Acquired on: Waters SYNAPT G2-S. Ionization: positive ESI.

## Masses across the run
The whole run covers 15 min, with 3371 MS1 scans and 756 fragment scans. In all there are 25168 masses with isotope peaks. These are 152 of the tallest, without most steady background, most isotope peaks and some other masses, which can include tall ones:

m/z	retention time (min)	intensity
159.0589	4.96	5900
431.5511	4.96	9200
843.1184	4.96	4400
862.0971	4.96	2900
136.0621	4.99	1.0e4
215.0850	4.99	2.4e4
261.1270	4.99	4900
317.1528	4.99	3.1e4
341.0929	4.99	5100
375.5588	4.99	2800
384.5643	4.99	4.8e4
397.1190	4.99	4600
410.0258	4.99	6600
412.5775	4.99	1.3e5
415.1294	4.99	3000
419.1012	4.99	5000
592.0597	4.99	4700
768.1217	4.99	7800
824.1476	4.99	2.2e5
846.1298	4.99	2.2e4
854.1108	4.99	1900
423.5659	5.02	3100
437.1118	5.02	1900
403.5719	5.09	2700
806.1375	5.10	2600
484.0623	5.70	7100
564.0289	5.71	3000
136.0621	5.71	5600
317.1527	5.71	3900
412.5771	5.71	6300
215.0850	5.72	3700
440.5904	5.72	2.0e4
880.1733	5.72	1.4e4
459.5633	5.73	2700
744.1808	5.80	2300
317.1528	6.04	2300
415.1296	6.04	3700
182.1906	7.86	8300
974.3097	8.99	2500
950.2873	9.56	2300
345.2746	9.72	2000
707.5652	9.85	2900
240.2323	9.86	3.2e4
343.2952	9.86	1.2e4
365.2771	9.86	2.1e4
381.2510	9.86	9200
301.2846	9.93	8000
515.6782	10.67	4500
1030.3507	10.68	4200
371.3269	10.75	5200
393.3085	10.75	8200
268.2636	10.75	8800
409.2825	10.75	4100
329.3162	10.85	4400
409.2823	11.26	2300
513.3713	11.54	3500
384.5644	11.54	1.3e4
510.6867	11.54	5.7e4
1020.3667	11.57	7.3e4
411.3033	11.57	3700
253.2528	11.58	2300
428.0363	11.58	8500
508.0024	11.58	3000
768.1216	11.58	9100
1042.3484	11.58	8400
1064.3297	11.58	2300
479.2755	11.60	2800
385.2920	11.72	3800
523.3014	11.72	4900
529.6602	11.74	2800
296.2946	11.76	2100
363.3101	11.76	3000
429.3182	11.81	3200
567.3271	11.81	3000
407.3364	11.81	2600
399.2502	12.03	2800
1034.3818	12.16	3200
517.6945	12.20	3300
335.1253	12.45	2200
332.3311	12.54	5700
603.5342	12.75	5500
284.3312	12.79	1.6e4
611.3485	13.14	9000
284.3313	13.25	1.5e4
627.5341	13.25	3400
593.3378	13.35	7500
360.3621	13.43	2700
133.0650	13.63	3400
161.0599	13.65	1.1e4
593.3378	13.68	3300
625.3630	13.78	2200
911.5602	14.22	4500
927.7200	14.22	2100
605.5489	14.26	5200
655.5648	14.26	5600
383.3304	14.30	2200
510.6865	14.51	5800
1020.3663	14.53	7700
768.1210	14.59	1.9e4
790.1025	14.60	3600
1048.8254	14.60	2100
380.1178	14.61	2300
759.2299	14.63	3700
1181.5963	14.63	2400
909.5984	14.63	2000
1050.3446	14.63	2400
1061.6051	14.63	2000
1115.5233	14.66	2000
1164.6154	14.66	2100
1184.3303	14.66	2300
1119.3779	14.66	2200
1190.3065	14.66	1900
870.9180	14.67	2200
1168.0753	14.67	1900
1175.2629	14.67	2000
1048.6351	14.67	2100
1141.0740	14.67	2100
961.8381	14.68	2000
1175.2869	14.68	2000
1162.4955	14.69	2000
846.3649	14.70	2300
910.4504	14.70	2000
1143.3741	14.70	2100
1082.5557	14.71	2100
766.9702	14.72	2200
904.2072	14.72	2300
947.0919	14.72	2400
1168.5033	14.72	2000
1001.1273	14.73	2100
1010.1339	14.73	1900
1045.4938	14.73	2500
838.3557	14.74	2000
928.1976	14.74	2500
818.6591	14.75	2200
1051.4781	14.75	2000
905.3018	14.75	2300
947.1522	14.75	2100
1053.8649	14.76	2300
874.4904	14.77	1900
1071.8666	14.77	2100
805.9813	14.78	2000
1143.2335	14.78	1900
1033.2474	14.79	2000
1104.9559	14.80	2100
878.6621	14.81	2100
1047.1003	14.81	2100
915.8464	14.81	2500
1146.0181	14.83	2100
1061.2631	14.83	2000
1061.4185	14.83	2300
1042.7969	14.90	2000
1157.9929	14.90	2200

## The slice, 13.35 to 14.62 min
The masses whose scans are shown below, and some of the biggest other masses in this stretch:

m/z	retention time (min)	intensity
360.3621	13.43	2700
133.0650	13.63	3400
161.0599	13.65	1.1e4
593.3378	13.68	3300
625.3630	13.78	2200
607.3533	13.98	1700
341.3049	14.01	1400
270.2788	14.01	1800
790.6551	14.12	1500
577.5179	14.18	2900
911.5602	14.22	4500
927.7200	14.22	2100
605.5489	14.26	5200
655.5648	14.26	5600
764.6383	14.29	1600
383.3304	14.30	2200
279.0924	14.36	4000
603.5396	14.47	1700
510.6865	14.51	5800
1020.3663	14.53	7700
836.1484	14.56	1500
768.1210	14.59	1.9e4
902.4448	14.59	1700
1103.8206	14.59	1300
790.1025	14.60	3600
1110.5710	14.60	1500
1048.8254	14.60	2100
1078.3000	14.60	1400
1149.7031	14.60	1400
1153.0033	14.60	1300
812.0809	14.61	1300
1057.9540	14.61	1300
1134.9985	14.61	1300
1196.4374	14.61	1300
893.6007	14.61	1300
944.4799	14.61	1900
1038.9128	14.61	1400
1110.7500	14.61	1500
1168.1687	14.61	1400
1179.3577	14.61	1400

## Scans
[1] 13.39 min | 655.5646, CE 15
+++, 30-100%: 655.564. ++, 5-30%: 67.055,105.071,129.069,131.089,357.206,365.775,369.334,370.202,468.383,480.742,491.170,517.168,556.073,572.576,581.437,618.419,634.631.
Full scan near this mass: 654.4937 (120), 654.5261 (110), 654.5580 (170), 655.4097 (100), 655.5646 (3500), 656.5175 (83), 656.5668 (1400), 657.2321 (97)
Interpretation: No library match. No formula scored well.

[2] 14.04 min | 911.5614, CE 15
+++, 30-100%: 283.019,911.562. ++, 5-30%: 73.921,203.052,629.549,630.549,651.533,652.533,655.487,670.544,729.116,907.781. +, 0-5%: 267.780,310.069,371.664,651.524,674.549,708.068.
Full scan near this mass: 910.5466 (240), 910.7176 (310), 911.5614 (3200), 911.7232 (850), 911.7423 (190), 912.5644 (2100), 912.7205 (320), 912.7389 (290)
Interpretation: A weak lead: PI 38:3, C47H85O13P, [M+Na]+. (p = 0.68)

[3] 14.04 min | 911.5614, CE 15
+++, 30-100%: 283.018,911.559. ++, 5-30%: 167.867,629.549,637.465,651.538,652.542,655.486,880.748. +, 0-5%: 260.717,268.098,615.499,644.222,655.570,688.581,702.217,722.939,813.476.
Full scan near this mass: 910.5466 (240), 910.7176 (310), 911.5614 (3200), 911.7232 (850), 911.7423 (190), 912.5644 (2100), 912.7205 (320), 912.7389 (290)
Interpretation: Likely the lipid PI 38:3 (C47H85O13P, [M+Na]+). (p = 0.75)

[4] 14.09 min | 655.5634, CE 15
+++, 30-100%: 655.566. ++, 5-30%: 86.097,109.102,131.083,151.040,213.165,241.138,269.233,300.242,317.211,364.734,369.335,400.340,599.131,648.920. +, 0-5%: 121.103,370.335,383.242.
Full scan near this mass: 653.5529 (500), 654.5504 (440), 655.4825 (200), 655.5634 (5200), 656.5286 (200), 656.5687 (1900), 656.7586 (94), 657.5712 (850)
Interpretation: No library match. No formula scored well.

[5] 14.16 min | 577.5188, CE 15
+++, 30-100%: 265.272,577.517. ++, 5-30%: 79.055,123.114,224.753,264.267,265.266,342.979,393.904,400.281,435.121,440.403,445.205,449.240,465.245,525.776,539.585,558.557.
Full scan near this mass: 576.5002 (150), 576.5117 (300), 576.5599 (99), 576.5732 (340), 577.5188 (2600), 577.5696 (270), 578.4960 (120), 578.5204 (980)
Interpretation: Ion formula probably C37H69O4+. A better scan would help confirm this. Some main peaks are unassigned, so the spectrum may be mixed.

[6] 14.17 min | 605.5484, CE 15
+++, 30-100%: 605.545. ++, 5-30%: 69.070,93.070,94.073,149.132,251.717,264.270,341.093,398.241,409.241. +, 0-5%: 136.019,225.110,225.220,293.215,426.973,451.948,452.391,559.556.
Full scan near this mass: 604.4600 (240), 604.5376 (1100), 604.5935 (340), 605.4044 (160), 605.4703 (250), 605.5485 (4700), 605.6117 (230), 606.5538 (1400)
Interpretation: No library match. No formula scored well.

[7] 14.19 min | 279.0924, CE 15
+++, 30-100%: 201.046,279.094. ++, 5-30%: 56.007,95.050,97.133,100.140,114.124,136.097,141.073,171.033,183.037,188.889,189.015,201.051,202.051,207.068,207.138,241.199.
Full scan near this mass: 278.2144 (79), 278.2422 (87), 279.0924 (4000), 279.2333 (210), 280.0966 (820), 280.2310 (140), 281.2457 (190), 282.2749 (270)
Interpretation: Tentatively Triphenylphosphine oxide, O=P(c1ccccc1)(c1ccccc1)c1ccccc1 (C18H15OP, [M+H]+).

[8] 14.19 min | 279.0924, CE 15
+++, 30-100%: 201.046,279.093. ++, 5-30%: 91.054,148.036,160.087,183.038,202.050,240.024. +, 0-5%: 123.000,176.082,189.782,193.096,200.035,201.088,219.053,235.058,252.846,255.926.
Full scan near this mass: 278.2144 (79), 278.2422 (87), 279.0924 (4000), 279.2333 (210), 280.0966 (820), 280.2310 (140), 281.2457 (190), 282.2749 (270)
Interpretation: Tentatively Triphenylphosphine oxide, O=P(c1ccccc1)(c1ccccc1)c1ccccc1 (C18H15OP, [M+H]+).

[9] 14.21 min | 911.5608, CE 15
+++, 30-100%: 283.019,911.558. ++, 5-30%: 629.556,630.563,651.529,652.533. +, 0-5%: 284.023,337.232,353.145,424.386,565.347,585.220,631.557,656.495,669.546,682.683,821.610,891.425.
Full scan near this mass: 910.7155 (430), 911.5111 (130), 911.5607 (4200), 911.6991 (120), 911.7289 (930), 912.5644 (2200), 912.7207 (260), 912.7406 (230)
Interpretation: C47H85NaO13P+; most likely C47H85O13P as [M+Na]+. No structure assigned. (p = 0.75)

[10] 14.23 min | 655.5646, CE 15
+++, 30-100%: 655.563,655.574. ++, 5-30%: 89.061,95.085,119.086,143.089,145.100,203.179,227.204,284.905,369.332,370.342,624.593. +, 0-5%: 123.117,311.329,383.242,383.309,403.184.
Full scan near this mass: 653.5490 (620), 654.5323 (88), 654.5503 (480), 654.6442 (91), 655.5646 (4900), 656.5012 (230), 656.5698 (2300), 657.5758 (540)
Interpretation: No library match. No formula scored well.

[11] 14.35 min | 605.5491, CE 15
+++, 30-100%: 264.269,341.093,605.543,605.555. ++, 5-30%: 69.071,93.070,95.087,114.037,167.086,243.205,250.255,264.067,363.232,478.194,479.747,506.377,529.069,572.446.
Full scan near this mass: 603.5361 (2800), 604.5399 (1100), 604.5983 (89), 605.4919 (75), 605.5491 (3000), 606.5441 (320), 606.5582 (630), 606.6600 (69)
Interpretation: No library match. No formula scored well.

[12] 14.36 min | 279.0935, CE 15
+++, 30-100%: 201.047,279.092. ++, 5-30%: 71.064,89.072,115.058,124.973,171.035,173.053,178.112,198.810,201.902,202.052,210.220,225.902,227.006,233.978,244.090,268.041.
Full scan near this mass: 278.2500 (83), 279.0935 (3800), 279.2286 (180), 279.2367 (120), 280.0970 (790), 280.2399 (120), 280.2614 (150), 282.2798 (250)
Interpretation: Tentatively Triphenylphosphine oxide, O=P(c1ccccc1)(c1ccccc1)c1ccccc1 (C18H15OP, [M+H]+). (p = 0.61).
Candidates for C18H15OP [M+H]+, with the chance of each:
  Triphenylphosphine oxide, O=P(c1ccccc1)(c1ccccc1)c1ccccc1, p=0.61
  not listed, p=0.39

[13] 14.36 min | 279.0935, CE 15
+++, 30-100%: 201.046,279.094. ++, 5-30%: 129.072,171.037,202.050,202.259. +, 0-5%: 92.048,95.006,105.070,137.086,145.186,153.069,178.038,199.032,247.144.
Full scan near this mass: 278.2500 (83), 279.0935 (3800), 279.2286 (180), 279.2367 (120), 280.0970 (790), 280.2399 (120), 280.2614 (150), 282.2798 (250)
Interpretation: Tentatively Triphenylphosphine oxide, O=P(c1ccccc1)(c1ccccc1)c1ccccc1 (C18H15OP, [M+H]+). (p = 0.69).
Candidates for C18H15OP [M+H]+, with the chance of each:
  Triphenylphosphine oxide, O=P(c1ccccc1)(c1ccccc1)c1ccccc1, p=0.69
  not listed, p=0.31

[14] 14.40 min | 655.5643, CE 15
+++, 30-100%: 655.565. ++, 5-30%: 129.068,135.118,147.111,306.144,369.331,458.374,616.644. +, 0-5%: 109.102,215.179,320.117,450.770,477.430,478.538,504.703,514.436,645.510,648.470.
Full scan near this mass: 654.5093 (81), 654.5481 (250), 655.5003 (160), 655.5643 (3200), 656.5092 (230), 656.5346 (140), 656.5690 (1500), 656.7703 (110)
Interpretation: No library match. No formula scored well.

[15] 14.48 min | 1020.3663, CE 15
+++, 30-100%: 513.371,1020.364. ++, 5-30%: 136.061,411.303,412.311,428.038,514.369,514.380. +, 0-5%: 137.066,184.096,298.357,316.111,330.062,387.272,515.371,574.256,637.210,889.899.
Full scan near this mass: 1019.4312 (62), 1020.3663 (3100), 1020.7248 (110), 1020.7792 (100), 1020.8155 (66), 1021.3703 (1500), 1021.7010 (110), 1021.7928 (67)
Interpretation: C38H69N7O17P3S+; most likely C38H68N7O17P3S as [M+H]+. No structure assigned. (p = 0.75).
Candidates for C38H68N7O17P3S [M+H]+, with the chance of each:
  2-methylhexadecanoyl-CoA, CCCCCCCCCCCCCCC(C)C(=O)SCCNC(=O)CCNC(=O)C(O)C(C)(C)COP(=O)(O)OP(=O)(O)OCC1OC(n2cnc3c(N)ncnc32)C(O)C1OP(=O)(O)O, p=0.15
  isoheptadecanoyl-coA, CC(C)CCCCCCCCCCCCCC(=O)SCCNC(=O)CCNC(=O)C(O)C(C)(C)COP(=O)(O)OP(=O)(O)OCC1OC(n2cnc3c(N)ncnc32)C(O)C1OP(=O)(O)O, p=0.11
  CCCCCCCCCCCCCCCC(=O)CSCCNC(=O)CCNC(=O)C(O)C(C)(C)COP(=O)(O)OP(=O)(O)OCC1OC(n2cnc3c(N)ncnc32)C(O)C1OP(=O)(O)O, p=0.10
  heptadecanoyl-CoA, CCCCCCCCCCCCCCCCC(=O)SCCNC(=O)CCNC(=O)C(O)C(C)(C)COP(=O)(O)OP(=O)(O)OCC1OC(n2cnc3c(N)ncnc32)C(O)C1OP(=O)(O)O, p=0.08
  3-methylpalmitoyl-CoA, CCCCCCCCCCCCCC(C)CC(=O)SCCNC(=O)CCNC(=O)C(O)C(C)(C)COP(=O)(O)OP(=O)(O)OCC1OC(n2cnc3c(N)ncnc32)C(O)C1OP(=O)(O)O, p=0.07
  not listed, p=0.49

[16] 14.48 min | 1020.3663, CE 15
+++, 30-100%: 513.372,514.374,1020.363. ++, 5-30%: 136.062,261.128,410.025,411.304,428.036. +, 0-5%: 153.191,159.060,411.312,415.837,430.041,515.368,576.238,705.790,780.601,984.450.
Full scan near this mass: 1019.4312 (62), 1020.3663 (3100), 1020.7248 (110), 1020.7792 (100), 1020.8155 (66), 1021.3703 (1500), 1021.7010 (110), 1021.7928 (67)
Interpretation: [M+H]+ of C38H68N7O17P3S; a weak lead is 2-methylhexadecanoyl-CoA, CCCCCCCCCCCCCCC(C)C(=O)SCCNC(=O)CCNC(=O)C(O)C(C)(C)COP(=O)(O)OP(=O)(O)OCC1OC(n2cnc3c(N)ncnc32)C(O)C1OP(=O)(O)O or something close to it. (p = 0.52)

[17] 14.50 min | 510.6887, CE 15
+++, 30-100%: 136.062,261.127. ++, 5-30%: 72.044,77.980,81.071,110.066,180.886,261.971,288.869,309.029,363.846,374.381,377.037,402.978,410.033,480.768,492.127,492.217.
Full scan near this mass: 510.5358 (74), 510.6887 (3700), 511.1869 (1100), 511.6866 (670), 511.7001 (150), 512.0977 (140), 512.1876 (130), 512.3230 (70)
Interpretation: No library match. No formula scored well.

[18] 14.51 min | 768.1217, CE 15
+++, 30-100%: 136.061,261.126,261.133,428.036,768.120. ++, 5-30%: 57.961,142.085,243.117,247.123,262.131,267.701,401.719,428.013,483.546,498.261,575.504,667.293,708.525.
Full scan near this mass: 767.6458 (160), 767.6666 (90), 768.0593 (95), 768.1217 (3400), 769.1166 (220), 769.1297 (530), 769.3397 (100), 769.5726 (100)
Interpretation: [M+H]+ of C21H36N7O16P3S: Coenzyme a, CC(C)(COP(=O)(O)OP(=O)(O)OCC1OC(n2cnc3c(N)ncnc32)C(O)C1OP(=O)(O)O)C(O)C(=O)NCCC(=O)NCCS, or an isomer much like it. (p = 1.00).
Candidates for C21H36N7O16P3S [M+H]+, with the chance of each:
  Coenzyme a, CC(C)(COP(=O)(O)OP(=O)(O)OCC1OC(n2cnc3c(N)ncnc32)C(O)C1OP(=O)(O)O)C(O)C(=O)NCCC(=O)NCCS, p=0.34
  CC(C)(COP(=O)(O)OP(=O)(O)OCC1OC(n2cnc3c(N)ncnc32)C(OP(=O)(O)O)C1O)C(O)C(=O)NCCC(=O)NCCS, p=0.23
  CC(C)(CC(O)C(=O)NCCC(=O)NCCS)OP(=O)(O)OP(=O)(O)OCC1OC(n2cnc3c(N)ncnc32)C(O)C1OP(=O)(O)O, p=0.13
  CC(C)(COP(=O)(OCC1OC(n2cnc3c(N)ncnc32)C(O)C1OP(=O)(O)O)OP(=O)(O)O)C(O)C(=O)NCCC(=O)NCCS, p=0.06
  not listed, p=0.24

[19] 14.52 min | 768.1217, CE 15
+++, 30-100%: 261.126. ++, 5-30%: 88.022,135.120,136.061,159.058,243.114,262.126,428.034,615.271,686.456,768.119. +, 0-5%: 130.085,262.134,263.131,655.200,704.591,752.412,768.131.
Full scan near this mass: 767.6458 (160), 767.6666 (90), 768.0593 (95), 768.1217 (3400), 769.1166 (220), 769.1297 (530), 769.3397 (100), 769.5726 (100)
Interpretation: [M+H]+ of C21H36N7O16P3S: Coenzyme a, CC(C)(COP(=O)(O)OP(=O)(O)OCC1OC(n2cnc3c(N)ncnc32)C(O)C1OP(=O)(O)O)C(O)C(=O)NCCC(=O)NCCS, or an isomer much like it. (p = 0.91).
Candidates for C21H36N7O16P3S [M+H]+, with the chance of each:
  Coenzyme a, CC(C)(COP(=O)(O)OP(=O)(O)OCC1OC(n2cnc3c(N)ncnc32)C(O)C1OP(=O)(O)O)C(O)C(=O)NCCC(=O)NCCS, p=0.44
  not listed, p=0.56

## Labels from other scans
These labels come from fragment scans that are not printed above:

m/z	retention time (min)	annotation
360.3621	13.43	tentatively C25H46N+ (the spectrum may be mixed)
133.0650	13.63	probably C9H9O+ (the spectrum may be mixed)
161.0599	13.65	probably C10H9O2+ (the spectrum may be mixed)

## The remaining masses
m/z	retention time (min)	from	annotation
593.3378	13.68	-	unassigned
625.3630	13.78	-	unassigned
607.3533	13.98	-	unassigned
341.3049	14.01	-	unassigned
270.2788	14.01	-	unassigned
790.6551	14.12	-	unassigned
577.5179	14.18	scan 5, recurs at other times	tentatively C37H69O4+ (the spectrum may be mixed) (perhaps background, or a peak's tail)
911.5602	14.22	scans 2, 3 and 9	likely PI 38:3, C47H85O13P [M+Na]+
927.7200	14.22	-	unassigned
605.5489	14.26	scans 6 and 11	unassigned
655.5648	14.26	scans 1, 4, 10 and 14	unassigned
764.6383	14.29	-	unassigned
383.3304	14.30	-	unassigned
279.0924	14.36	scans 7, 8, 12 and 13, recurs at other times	tentatively Triphenylphosphine oxide, C18H15OP [M+H]+, usually a lab contaminant (perhaps background, or a peak's tail)
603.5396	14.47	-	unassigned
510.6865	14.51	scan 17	unassigned
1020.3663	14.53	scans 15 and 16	tentatively 2-methylhexadecanoyl-CoA or an isomer, C38H68N7O17P3S [M+H]+
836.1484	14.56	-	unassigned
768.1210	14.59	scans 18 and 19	Coenzyme a or an isomer, C21H36N7O16P3S [M+H]+
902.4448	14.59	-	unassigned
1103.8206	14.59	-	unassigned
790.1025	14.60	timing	probably [M+Na]+ of the molecule that gives 768.1210 (Coenzyme a or an isomer)
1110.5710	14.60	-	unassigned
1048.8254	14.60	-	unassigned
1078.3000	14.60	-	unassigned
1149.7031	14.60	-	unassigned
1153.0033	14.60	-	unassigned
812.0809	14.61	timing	probably [M+2Na-H]+ of the molecule that gives 768.1210 (Coenzyme a or an isomer)
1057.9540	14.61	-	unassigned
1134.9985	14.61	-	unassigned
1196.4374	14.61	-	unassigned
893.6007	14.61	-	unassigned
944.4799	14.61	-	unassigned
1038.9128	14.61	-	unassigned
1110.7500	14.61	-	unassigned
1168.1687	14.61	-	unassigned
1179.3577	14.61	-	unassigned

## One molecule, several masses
- At 14.59 min, 3 masses probably come from one molecule, Coenzyme a or an isomer (C21H36N7O16P3S): 768.1210 [M+H]+, 790.1025 [M+Na]+ and 812.0809 [M+2Na-H]+.